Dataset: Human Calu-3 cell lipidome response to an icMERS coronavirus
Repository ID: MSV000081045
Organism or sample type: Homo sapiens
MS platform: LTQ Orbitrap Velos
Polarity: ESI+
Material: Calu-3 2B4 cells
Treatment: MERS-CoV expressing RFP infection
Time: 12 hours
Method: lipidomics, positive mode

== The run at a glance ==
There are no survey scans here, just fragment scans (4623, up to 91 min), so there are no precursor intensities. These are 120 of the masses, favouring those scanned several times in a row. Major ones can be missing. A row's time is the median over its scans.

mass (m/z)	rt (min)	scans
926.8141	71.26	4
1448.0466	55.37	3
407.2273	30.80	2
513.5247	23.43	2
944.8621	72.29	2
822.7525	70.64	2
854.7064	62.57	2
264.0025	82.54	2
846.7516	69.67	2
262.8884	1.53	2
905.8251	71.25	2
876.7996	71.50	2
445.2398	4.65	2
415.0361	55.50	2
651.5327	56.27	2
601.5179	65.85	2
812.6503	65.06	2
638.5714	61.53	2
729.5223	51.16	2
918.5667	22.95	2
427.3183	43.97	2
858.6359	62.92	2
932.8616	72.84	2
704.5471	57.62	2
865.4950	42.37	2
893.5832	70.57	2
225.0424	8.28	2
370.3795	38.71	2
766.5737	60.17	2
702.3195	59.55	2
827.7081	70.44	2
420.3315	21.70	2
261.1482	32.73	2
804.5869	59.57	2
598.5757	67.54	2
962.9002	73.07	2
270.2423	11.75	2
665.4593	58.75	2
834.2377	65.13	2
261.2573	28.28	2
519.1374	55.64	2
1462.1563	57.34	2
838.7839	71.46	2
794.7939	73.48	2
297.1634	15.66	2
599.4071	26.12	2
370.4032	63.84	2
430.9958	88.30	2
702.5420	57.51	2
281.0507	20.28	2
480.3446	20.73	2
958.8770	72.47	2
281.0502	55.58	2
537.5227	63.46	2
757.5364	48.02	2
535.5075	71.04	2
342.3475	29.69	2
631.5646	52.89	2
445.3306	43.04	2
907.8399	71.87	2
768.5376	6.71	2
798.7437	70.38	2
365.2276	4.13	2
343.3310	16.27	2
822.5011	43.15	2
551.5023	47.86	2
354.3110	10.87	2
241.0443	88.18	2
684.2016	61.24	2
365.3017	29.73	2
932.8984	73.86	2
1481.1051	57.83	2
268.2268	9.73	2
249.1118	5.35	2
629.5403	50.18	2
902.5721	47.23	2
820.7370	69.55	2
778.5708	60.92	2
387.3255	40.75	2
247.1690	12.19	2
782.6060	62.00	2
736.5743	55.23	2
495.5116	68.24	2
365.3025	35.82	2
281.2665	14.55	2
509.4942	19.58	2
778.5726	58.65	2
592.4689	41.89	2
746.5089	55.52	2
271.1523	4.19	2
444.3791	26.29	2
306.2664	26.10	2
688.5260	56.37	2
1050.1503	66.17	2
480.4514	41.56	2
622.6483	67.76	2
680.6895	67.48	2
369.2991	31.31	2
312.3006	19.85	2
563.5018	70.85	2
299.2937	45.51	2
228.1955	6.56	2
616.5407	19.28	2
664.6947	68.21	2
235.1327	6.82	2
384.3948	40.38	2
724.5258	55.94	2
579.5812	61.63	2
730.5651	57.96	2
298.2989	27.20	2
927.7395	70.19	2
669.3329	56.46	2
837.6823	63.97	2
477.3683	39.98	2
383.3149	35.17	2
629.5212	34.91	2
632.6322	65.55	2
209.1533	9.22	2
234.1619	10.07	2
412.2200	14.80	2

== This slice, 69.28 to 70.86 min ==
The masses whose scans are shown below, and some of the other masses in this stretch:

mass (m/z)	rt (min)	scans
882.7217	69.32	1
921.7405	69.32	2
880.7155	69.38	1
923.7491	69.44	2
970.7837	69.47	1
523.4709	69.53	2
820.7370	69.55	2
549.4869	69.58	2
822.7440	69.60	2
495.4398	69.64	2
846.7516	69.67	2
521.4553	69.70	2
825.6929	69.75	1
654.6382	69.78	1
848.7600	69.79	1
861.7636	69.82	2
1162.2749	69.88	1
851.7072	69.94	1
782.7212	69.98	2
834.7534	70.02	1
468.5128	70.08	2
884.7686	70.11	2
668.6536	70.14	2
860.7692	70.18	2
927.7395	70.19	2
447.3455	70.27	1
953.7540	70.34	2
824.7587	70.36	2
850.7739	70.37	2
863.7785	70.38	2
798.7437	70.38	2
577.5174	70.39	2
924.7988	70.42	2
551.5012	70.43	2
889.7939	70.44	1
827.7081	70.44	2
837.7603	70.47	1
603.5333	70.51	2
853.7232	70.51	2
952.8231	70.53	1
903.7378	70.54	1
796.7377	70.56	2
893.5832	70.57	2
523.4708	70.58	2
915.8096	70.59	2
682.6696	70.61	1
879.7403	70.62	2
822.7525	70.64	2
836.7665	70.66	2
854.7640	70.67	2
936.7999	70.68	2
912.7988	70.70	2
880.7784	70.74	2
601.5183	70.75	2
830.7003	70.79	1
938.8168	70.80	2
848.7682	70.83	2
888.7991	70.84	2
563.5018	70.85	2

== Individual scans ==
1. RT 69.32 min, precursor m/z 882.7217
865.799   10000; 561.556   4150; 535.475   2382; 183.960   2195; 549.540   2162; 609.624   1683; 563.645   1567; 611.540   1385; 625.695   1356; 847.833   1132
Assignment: Ion formula probably C52H99NO7P+. The selected precursor is its M+2 isotope peak.

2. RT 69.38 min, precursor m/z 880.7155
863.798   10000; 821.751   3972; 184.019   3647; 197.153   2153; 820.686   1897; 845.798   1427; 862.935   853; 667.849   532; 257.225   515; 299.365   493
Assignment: Ion formula probably C52H99NO7P+. This scan alone may not settle the call. Much of the strong signal is not assigned to this ion.

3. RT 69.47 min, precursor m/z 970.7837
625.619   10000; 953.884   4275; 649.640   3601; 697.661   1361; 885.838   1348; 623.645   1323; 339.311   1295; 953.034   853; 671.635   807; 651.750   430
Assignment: Ion formula probably C63H104NO6+.

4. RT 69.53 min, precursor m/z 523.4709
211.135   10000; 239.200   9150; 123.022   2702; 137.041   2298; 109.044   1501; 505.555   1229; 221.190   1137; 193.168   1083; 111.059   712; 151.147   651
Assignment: The ion is C33H63O4+. This scan alone may not settle the call.

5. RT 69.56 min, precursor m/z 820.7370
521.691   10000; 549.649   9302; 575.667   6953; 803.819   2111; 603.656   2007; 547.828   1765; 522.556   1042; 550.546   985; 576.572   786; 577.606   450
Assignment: The ion is C51H98NO6+. This scan alone may not settle the call.

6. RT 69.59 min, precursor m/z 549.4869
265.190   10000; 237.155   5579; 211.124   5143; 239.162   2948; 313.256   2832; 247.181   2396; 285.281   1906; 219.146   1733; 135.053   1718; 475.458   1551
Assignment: The ion is C35H65O4+. This scan alone may not settle the call. Much of the strong signal is not assigned to this ion.

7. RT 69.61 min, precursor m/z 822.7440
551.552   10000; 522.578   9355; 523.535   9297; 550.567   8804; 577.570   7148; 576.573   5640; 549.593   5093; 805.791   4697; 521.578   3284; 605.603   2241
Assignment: Ion formula probably C51H98NO6+. The selected precursor is its M+2 isotope peak.

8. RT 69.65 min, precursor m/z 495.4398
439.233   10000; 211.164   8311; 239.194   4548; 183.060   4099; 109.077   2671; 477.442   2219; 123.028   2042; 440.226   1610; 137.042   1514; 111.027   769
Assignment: The ion is C31H59O4+. This scan alone may not settle the call. Much of the strong signal is not assigned to this ion.

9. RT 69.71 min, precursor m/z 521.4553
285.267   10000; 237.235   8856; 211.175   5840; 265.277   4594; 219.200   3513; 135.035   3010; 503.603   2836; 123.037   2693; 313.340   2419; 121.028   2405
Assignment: The ion is C33H61O4+. This scan alone may not settle the call. Much of the strong signal is not assigned to this ion.

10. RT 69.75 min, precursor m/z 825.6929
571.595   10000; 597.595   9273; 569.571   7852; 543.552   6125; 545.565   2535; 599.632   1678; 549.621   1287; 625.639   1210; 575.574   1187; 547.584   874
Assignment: The ion is C51H94NaO6+. This scan alone may not settle the call.

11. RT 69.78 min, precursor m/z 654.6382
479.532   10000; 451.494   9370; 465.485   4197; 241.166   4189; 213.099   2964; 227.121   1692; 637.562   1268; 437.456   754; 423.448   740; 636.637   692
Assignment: Ion formula probably C41H84NO4+. This scan alone may not settle the call.

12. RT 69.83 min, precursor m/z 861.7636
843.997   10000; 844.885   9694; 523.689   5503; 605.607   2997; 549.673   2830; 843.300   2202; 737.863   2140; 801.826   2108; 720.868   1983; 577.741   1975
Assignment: Ion formula probably C53H101N2O6+. This ion alone may not settle the call.

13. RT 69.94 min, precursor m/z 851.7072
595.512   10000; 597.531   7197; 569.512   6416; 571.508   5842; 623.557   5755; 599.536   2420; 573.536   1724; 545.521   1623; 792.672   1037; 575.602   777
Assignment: Ion formula probably C53H96NaO6+. Likely class: Glycerolipids. This scan alone may not settle the call.
Fragment ions:
569.512 = C35H69O5+
599.536 = C38H72NaO3+
623.557 = C37H76NaO5+

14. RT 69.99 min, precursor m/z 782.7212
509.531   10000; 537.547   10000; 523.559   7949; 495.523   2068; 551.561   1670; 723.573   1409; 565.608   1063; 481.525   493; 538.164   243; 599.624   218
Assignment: The ion is C48H96NO6+. This scan alone may not settle the call.
Fragment ions:
509.531 = C34H69O2+

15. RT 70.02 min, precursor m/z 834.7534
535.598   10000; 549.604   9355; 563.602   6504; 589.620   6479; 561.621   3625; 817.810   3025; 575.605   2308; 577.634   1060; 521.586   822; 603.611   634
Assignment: Ion formula probably C52H100NO6+. This scan alone may not settle the call.

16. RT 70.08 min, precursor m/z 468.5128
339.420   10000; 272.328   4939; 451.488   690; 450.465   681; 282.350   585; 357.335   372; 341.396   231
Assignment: The ion is C31H66NO+. This scan alone may not settle the call. Much of the strong signal is not assigned to this ion.

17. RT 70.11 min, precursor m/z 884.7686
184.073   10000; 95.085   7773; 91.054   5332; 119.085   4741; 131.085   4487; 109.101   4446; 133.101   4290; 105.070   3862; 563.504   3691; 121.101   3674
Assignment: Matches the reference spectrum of TG 53:5: C56H98O6, ion [M+NH4]+.
Fragment ions:
91.054 = C7H7+
95.085 = C7H11+
105.070 = C8H9+
109.101 = C8H13+
119.085 = C9H11+
121.101 = C9H13+
131.085 = C10H11+
133.101 = C10H13+
563.504 = C36H67O4+

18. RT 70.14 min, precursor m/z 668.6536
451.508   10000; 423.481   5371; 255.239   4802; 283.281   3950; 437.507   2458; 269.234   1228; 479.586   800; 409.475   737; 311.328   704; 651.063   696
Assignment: The ion is C42H86NO4+. This scan alone may not settle the call.

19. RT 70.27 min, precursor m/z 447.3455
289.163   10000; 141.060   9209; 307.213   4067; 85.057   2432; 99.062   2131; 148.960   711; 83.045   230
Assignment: Ion formula probably C28H47O4+. This scan alone may not settle the call. Much of the strong signal is not assigned to this ion.

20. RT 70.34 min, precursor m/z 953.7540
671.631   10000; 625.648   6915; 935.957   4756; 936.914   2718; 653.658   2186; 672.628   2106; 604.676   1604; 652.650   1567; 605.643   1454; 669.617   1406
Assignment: Ion formula probably C61H102NaO6+.
Fragment ions:
625.648 = C41H85O3+

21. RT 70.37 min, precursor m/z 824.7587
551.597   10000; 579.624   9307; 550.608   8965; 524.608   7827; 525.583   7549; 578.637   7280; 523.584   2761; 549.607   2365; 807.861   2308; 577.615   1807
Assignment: Ion formula probably C51H100NO6+. The selected precursor is its M+2 isotope peak.

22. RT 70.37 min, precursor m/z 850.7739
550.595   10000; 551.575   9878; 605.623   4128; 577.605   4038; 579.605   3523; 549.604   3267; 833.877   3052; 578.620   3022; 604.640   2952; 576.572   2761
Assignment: Ion formula probably C53H102NO6+. The selected precursor is its M+2 isotope peak.

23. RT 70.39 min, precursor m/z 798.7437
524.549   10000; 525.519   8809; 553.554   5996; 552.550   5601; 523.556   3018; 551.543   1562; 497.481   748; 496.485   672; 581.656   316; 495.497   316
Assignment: Ion formula probably C49H98NO6+. The selected precursor is its M+2 isotope peak.

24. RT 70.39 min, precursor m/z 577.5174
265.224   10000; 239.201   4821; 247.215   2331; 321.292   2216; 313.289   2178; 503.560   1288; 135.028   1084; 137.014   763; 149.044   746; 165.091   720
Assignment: The ion is C37H69O4+. This scan alone may not settle the call.

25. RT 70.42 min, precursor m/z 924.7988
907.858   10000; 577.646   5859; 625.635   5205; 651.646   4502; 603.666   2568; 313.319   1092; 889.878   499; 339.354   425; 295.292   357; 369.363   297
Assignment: Ion formula probably C59H106NO6+.

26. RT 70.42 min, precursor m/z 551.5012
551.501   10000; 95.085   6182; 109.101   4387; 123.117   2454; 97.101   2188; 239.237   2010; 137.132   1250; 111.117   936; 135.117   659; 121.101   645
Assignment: Ion formula probably C35H67O4+. This scan alone may not settle the call.
Fragment ions:
95.085 = C7H11+
97.101 = C7H13+
109.101 = C8H13+
111.117 = C8H15+
121.101 = C9H13+
123.117 = C9H15+
135.117 = C10H15+
137.132 = C10H17+
239.237 = C16H31O+
551.501 = precursor

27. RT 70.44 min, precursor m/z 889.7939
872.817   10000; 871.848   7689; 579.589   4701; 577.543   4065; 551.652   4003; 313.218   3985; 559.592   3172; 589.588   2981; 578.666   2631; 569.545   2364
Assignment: Ion formula probably C55H105N2O6+. This ion alone may not settle the call.

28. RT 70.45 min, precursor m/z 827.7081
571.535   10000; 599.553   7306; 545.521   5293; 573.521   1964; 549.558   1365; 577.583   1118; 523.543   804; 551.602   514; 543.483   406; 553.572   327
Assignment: The ion is C51H96NaO6+. This scan alone may not settle the call.

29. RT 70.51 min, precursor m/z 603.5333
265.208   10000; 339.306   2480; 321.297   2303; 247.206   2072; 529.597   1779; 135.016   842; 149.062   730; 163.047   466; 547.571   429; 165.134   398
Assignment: Ion formula probably C39H71O4+. Much of the strong signal is not assigned to this ion.

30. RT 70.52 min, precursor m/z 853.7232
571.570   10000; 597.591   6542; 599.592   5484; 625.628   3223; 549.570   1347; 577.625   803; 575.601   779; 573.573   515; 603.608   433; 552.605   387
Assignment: The ion is C53H98NaO6+. This scan alone may not settle the call.

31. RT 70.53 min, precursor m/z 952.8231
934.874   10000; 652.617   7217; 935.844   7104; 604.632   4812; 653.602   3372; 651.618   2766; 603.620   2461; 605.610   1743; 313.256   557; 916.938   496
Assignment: Ion formula probably C61H108NO6+. The selected precursor is its M+2 isotope peak.

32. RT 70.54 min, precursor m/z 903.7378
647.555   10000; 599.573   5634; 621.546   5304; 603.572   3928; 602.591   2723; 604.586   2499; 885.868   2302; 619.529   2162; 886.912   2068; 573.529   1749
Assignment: Ion formula probably C57H100NaO6+. This scan alone may not settle the call.

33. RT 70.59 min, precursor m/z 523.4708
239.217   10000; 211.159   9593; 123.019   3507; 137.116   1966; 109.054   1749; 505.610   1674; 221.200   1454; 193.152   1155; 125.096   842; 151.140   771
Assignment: The ion is C33H63O4+. This scan alone may not settle the call.

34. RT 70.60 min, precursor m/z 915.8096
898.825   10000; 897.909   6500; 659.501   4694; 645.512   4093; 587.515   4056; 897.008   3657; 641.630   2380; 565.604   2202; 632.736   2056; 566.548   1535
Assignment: Ion formula probably C57H107N2O6+. This ion alone may not settle the call.

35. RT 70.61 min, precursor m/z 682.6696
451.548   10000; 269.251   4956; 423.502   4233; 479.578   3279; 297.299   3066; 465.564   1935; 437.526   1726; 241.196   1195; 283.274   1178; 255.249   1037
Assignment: Ion formula probably C43H88NO4+. This scan alone may not settle the call.

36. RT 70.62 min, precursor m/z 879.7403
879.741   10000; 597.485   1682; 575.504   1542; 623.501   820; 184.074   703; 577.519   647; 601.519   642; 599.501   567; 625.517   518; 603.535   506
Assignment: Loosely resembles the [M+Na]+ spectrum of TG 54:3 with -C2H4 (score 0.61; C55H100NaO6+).

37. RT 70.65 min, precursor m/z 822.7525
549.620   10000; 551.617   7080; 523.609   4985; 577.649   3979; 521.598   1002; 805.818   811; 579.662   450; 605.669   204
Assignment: Ion formula probably C51H100NO6+. This scan alone may not settle the call.

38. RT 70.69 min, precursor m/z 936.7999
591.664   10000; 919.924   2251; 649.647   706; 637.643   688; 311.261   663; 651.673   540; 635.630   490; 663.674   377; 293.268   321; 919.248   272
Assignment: Ion formula probably C60H106NO6+.

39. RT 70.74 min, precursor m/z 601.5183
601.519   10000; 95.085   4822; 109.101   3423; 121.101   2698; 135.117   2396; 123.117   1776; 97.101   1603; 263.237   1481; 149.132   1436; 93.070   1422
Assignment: Ion formula probably C39H69O4+.
Fragment ions:
93.070 = C7H9+
95.085 = C7H11+
97.101 = C7H13+
109.101 = C8H13+
121.101 = C9H13+
123.117 = C9H15+
135.117 = C10H15+
149.132 = C11H17+
263.237 = C18H31O+
601.519 = precursor

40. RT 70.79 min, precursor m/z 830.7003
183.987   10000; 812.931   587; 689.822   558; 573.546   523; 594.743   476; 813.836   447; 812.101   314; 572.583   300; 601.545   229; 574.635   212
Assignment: Ion formula probably C48H97NO7P+. This scan alone may not settle the call.

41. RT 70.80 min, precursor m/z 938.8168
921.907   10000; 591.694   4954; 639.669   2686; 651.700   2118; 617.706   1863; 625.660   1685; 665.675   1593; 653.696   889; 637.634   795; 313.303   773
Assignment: Ion formula probably C60H108NO6+.

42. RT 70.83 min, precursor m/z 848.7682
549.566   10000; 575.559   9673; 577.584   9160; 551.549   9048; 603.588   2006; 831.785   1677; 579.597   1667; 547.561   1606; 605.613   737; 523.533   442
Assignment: Ion formula probably C53H102NO6+.

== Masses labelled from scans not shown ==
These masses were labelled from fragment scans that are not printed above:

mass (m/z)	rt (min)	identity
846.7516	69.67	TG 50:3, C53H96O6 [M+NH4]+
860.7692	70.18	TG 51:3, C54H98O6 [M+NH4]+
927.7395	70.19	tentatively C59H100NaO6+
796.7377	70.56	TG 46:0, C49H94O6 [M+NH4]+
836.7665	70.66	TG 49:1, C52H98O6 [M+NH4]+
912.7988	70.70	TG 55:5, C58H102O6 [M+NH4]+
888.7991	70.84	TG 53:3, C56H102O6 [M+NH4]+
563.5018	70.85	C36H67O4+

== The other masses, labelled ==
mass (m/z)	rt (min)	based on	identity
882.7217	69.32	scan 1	perhaps an isotope peak of C52H99NO7P+
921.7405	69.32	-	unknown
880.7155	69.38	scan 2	tentatively C52H99NO7P+ (the spectrum may be mixed)
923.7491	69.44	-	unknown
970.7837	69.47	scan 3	tentatively C63H104NO6+
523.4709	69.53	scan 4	probably C33H63O4+
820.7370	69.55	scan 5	probably C51H98NO6+
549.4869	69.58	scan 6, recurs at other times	probably C35H65O4+ (the spectrum may be mixed) (perhaps background, or a peak's tail)
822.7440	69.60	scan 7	perhaps an isotope peak of C51H98NO6+
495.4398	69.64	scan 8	probably C31H59O4+ (the spectrum may be mixed)
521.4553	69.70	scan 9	probably C33H61O4+ (the spectrum may be mixed)
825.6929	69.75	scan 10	probably C51H94NaO6+
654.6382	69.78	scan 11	tentatively C41H84NO4+
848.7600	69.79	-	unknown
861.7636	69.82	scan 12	tentatively C53H101N2O6+
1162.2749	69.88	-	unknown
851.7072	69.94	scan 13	tentatively C53H96NaO6+
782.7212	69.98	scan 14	probably C48H96NO6+
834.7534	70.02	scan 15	tentatively C52H100NO6+
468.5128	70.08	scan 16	probably C31H66NO+ (the spectrum may be mixed)
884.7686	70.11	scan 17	putatively TG 53:5, C56H98O6 [M+NH4]+
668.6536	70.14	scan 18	probably C42H86NO4+
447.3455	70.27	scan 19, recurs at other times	tentatively C28H47O4+ (the spectrum may be mixed) (perhaps background, or a peak's tail)
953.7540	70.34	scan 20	tentatively C61H102NaO6+
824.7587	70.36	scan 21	perhaps an isotope peak of C51H100NO6+
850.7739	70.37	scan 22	perhaps an isotope peak of C53H102NO6+
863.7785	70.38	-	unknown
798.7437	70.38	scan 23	perhaps an isotope peak of C49H98NO6+
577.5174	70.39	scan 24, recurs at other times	probably C37H69O4+ (perhaps background, or a peak's tail)
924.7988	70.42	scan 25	tentatively C59H106NO6+
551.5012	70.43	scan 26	tentatively C35H67O4+
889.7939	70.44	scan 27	tentatively C55H105N2O6+
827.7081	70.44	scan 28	probably C51H96NaO6+
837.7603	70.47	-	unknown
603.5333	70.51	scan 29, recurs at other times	tentatively C39H71O4+ (the spectrum may be mixed) (perhaps background, or a peak's tail)
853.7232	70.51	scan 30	probably C53H98NaO6+
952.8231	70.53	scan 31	perhaps an isotope peak of C61H108NO6+
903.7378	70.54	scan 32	tentatively C57H100NaO6+
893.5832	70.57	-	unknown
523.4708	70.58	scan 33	probably C33H63O4+
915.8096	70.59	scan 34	tentatively C57H107N2O6+
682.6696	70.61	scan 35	tentatively C43H88NO4+
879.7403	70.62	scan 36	unknown
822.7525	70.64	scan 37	tentatively C51H100NO6+
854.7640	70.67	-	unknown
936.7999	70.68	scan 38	tentatively C60H106NO6+
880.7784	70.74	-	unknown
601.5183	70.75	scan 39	tentatively C39H69O4+
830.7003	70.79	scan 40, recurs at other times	tentatively C48H97NO7P+ (perhaps background, or a peak's tail)
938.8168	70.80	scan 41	tentatively C60H108NO6+
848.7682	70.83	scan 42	tentatively C53H102NO6+